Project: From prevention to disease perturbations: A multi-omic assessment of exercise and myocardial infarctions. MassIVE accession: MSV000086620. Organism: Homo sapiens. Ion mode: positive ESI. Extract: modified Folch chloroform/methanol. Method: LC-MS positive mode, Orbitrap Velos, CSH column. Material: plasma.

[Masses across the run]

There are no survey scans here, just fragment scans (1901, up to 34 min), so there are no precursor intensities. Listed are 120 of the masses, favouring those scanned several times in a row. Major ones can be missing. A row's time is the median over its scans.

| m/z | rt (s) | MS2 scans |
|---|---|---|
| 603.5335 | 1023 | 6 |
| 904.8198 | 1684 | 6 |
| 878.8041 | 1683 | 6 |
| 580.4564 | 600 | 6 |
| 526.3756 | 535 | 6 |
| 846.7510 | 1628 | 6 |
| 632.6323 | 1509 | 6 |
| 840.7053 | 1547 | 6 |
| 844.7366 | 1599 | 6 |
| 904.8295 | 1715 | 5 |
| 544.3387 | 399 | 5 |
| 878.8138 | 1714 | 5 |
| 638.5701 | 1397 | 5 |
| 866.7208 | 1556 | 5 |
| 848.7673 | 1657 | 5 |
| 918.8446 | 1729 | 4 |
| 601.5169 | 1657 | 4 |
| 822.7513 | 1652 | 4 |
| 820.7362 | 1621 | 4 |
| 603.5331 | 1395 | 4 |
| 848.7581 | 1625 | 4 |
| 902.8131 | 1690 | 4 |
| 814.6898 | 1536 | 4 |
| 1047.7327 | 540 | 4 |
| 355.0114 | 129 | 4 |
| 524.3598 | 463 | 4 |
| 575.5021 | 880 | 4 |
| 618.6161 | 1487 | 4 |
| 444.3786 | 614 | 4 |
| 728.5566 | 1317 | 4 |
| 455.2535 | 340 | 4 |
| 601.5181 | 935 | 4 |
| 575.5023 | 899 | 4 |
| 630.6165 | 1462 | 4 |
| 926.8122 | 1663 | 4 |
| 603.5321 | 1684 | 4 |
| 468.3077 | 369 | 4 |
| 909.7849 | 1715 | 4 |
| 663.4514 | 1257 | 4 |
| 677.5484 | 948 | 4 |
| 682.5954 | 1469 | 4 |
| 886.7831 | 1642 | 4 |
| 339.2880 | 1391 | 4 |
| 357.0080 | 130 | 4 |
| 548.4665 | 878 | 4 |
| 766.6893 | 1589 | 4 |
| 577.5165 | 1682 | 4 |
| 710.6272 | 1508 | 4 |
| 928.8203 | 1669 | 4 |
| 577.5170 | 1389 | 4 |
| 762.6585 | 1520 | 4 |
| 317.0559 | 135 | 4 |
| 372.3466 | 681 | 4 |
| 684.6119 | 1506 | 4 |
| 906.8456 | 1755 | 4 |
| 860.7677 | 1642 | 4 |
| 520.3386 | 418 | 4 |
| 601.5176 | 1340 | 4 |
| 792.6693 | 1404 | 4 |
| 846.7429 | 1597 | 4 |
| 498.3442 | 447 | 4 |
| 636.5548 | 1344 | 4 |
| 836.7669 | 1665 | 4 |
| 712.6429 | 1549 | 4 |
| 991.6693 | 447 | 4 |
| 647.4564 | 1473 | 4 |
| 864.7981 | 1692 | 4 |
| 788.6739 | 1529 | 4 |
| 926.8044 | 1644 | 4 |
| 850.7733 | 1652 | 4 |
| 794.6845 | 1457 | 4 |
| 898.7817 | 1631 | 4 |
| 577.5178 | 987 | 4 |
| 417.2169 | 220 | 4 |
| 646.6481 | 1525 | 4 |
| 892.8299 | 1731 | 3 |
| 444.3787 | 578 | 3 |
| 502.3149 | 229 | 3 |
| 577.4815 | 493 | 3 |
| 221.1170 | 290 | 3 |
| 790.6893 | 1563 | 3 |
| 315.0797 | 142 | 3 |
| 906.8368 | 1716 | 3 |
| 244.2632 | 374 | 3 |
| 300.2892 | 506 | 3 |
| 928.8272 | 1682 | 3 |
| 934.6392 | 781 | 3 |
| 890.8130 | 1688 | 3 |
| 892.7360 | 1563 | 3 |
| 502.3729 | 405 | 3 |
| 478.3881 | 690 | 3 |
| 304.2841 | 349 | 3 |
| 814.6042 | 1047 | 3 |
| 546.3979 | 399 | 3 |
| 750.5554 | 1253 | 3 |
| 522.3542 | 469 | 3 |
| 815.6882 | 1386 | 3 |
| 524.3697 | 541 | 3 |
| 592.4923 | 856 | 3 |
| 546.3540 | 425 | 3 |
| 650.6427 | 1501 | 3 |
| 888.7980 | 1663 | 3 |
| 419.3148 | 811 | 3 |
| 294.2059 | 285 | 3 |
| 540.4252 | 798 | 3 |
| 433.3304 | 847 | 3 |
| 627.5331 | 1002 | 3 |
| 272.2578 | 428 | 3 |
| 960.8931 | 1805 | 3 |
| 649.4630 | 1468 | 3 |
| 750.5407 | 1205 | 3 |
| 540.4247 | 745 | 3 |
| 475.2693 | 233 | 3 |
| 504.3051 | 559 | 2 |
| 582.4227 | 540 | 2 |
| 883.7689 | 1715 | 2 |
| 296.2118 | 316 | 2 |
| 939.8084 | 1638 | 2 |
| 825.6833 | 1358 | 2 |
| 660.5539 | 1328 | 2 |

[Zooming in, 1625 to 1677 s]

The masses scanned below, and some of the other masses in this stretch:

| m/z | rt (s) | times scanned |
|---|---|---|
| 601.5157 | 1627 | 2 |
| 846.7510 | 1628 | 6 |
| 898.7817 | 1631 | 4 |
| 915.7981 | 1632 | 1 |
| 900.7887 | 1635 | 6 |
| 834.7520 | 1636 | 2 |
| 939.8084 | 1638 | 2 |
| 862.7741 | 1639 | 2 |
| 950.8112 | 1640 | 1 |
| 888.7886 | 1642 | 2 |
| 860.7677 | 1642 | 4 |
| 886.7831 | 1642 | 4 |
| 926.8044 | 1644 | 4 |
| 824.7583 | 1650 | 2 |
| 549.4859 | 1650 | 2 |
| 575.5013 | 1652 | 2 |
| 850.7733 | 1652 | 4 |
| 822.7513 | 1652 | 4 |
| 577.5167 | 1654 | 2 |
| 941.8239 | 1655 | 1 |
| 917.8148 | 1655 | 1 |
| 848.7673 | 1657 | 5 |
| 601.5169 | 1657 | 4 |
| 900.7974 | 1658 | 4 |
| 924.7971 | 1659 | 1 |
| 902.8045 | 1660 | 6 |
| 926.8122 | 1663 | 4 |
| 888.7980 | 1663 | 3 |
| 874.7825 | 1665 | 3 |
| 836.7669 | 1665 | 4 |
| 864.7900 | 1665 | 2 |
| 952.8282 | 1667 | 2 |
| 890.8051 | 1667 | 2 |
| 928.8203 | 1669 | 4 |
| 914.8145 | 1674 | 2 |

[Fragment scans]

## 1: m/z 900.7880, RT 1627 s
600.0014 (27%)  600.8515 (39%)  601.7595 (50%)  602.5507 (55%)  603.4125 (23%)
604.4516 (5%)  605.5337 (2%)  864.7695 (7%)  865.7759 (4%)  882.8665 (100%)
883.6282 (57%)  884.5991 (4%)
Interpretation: Tentative composition C57H104NO6+. The selected precursor is its M+2 isotope peak.

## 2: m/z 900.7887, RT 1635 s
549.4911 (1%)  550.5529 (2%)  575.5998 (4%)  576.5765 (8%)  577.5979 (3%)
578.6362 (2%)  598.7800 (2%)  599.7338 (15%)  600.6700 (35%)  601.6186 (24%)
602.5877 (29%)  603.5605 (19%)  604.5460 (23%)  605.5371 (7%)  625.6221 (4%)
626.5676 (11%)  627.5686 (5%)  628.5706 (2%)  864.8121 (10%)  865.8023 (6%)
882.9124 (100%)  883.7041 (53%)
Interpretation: Tentative composition C57H104NO6+. The selected precursor is its M+2 isotope peak.

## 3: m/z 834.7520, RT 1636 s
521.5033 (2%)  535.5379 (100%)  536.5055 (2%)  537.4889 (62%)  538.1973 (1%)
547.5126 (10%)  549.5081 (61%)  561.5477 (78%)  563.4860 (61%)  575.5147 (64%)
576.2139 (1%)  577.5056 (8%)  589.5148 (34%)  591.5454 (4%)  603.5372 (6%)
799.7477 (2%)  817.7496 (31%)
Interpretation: The ion is C52H100NO6+.

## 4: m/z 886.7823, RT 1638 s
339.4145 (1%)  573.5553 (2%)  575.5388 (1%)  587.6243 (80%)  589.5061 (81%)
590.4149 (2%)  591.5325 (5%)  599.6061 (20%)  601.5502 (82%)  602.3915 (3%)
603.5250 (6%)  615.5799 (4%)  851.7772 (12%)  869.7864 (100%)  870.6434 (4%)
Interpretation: Tentative composition C56H104NO6+.

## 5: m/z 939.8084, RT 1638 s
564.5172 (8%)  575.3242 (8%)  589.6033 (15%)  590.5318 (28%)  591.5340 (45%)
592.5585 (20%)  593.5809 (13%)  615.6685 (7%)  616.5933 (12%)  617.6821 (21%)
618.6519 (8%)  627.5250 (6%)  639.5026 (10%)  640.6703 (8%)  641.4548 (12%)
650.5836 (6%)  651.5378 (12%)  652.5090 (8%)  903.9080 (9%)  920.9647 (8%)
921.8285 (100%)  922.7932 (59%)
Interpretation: Tentative composition C59H107N2O6+. This ion alone may not settle the call.

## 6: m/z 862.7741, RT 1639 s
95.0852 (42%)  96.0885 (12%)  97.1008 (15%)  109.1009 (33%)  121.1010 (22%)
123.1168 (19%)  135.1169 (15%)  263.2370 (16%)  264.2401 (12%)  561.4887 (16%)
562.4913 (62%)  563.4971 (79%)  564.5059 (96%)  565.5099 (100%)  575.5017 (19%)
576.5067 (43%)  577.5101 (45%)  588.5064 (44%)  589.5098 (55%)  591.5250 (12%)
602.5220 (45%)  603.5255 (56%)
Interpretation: Tentative composition C54H102NO6+. The selected precursor is its M+2 isotope peak.

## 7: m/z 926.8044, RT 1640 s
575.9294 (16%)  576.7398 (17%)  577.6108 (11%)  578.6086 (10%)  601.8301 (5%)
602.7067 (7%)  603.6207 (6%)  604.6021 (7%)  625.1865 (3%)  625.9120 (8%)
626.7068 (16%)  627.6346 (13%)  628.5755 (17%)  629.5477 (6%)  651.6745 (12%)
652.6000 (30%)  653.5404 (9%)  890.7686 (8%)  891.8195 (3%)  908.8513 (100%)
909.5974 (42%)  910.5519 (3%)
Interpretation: Tentative composition C59H106NO6+. The selected precursor is its M+2 isotope peak.

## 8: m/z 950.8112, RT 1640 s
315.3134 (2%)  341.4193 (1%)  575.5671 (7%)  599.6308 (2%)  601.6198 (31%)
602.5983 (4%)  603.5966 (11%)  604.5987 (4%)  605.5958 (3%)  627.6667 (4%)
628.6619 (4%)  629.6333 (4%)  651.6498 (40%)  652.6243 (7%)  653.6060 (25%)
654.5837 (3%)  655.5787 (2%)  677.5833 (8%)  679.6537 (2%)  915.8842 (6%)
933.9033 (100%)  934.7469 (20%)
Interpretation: Tentative composition C61H108NO6+. This scan alone may not settle the call. Much of the strong signal is not assigned to this ion.

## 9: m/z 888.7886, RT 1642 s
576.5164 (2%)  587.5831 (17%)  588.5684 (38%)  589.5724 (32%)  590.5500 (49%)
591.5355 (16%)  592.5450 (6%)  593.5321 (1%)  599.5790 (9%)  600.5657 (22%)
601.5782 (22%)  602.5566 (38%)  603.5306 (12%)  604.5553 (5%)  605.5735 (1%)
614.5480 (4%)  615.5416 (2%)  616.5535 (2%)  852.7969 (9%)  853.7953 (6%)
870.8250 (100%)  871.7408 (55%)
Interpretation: Tentative composition C56H104NO6+. The selected precursor is its M+2 isotope peak.

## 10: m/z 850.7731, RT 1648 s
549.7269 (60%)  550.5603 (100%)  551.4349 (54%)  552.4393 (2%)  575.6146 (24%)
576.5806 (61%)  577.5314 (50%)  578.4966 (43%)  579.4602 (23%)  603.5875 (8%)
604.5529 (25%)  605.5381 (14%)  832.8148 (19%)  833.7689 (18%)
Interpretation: Tentative composition C53H102NO6+. The selected precursor is its M+2 isotope peak.

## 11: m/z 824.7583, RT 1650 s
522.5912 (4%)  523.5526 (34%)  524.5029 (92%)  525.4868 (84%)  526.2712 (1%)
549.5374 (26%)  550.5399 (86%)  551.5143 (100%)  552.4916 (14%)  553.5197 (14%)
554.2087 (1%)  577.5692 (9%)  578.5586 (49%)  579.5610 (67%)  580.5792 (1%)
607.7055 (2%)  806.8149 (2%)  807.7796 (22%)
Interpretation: Tentative composition C51H100NO6+. The selected precursor is its M+2 isotope peak.

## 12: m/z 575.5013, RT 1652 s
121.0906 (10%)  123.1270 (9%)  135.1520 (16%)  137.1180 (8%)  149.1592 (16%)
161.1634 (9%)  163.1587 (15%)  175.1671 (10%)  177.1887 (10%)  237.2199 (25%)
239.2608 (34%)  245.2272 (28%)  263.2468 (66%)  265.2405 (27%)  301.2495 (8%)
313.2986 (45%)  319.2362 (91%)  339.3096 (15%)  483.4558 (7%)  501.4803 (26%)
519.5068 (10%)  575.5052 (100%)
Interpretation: The ion is C37H67O4+. This scan alone may not settle the call. Much of the strong signal is not assigned to this ion.

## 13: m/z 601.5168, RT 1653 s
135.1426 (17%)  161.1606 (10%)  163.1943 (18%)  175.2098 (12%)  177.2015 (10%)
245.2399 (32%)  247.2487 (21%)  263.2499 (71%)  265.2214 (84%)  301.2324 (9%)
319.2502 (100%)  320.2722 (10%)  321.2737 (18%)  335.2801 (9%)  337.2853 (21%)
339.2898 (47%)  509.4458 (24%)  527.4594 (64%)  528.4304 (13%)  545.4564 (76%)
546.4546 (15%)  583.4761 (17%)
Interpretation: Tentative composition C39H69O4+. This scan alone may not settle the call. Much of the strong signal is not assigned to this ion.

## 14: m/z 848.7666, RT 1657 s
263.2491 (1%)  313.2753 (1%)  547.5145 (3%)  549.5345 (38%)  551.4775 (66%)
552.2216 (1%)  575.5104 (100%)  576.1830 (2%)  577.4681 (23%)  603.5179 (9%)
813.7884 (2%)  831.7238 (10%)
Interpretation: Tentative composition C53H102NO6+.
Fragment ions: 577.4681 C35H63NO5+•

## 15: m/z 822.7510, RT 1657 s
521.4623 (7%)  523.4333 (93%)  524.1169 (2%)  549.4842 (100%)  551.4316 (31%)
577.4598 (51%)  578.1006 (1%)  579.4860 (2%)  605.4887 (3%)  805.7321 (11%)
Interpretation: Tentative composition C51H100NO6+. This scan alone may not settle the call.

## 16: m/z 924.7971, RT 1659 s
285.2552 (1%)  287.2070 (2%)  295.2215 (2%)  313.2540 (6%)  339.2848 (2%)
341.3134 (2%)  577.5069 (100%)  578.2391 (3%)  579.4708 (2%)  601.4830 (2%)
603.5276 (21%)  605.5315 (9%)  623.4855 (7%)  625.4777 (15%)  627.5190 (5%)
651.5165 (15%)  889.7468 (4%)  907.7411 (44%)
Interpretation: Tentative composition C59H106NO6+.
Fragment ions: 577.5069 C36H67NO4+•

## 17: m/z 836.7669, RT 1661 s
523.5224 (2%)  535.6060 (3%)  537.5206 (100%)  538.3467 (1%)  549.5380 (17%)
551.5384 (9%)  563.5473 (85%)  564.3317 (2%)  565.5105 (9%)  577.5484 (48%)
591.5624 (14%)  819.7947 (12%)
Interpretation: Tentative composition C52H102NO6+. This scan alone may not settle the call.

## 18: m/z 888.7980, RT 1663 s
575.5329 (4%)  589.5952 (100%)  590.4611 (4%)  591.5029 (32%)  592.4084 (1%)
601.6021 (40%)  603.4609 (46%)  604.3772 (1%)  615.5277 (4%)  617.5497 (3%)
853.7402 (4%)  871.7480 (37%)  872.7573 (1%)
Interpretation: Tentative composition C56H106NO6+.

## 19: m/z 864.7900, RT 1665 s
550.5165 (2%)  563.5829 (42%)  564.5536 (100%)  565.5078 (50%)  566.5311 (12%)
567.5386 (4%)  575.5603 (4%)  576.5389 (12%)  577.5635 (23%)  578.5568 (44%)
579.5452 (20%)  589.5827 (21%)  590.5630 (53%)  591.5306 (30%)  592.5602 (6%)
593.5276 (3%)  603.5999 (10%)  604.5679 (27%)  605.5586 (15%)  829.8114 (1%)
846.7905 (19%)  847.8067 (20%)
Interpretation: The ion is C54H104NO6+. The selected precursor is its M+2 isotope peak.

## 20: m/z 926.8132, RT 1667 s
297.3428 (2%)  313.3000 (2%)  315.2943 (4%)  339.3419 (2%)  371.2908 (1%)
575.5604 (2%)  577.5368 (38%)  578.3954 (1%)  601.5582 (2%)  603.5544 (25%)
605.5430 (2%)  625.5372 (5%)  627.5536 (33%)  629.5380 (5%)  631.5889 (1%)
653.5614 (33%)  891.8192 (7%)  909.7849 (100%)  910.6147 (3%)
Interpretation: The ion is C59H108NO6+. This scan alone may not settle the call.

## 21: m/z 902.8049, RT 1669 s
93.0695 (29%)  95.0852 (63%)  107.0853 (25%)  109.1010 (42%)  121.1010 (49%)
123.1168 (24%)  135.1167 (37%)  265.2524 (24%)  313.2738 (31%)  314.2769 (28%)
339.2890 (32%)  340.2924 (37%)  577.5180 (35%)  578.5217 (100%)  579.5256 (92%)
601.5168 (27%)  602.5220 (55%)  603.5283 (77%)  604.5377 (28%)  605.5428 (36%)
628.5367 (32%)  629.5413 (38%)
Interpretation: The ion is C57H106NO6+. The selected precursor is its M+2 isotope peak.

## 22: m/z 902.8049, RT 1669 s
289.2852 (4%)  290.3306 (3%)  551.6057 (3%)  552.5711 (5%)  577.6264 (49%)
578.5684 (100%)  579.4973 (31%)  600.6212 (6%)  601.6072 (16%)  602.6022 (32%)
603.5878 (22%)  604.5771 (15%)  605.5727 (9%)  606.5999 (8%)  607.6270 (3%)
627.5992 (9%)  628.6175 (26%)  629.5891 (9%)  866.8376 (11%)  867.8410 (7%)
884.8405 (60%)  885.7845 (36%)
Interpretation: Tentative composition C57H106NO6+. The selected precursor is its M+2 isotope peak.

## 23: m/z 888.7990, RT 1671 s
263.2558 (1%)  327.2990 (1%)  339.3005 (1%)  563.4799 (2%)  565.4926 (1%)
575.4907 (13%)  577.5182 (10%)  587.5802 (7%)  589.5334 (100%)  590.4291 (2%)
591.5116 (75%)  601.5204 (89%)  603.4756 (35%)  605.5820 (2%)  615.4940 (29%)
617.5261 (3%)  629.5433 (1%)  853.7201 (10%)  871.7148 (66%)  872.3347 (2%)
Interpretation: Tentative composition C56H106NO6+.

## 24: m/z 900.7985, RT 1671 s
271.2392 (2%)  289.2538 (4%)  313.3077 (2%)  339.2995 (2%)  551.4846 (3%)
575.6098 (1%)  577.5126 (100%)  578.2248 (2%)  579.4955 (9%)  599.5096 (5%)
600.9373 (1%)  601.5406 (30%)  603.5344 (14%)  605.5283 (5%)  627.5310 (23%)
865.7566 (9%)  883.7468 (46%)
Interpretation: The ion is C57H106NO6+. Much of the strong signal is not assigned to this ion.

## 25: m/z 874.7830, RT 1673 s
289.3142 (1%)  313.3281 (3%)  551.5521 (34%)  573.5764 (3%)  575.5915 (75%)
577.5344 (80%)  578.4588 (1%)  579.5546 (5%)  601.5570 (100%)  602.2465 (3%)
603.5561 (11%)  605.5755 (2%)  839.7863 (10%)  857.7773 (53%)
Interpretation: Tentative composition C55H104NO6+.

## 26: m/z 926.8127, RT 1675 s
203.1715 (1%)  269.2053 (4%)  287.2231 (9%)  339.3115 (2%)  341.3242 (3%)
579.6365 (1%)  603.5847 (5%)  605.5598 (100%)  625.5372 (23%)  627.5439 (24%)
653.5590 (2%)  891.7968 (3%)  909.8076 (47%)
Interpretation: Tentative composition C59H108NO6+.

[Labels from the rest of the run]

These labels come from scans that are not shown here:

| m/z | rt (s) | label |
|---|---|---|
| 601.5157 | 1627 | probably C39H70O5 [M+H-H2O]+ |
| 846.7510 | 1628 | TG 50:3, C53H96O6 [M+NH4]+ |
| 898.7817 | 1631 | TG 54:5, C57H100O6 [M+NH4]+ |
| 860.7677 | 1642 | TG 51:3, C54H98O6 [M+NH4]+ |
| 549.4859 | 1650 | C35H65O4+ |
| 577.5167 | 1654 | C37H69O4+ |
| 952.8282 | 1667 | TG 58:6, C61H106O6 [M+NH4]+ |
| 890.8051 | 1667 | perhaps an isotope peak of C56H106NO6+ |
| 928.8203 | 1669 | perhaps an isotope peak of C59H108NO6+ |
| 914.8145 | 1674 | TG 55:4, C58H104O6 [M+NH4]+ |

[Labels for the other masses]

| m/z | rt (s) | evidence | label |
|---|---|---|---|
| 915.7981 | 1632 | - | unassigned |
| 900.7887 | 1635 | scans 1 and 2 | perhaps an isotope peak of C57H104NO6+ |
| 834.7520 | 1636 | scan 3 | probably C52H100NO6+ |
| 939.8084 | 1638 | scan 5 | tentatively C59H107N2O6+ |
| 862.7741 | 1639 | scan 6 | perhaps an isotope peak of C54H102NO6+ |
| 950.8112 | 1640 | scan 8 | tentatively C61H108NO6+ (the spectrum may be mixed) |
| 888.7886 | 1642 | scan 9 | perhaps an isotope peak of C56H104NO6+ |
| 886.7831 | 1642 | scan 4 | tentatively C56H104NO6+ |
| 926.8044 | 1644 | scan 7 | perhaps an isotope peak of C59H106NO6+ |
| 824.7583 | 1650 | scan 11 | perhaps an isotope peak of C51H100NO6+ |
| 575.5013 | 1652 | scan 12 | probably C37H67O4+ (the spectrum may be mixed) |
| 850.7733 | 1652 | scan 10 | perhaps an isotope peak of C53H102NO6+ |
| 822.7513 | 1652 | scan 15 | tentatively C51H100NO6+ |
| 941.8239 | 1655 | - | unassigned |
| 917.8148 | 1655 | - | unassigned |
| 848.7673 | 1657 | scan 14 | tentatively C53H102NO6+ |
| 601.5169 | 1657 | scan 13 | tentatively C39H69O4+ (the spectrum may be mixed) |
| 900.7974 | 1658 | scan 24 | probably C57H106NO6+ (the spectrum may be mixed) |
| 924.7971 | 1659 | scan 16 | tentatively C59H106NO6+ |
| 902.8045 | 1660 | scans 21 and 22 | perhaps an isotope peak of C57H106NO6+ |
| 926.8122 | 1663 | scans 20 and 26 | probably C59H108NO6+ |
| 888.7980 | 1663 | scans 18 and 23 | tentatively C56H106NO6+ |
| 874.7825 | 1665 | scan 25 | tentatively C55H104NO6+ |
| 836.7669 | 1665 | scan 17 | tentatively C52H102NO6+ |
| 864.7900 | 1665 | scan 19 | perhaps an isotope peak of C54H104NO6+ |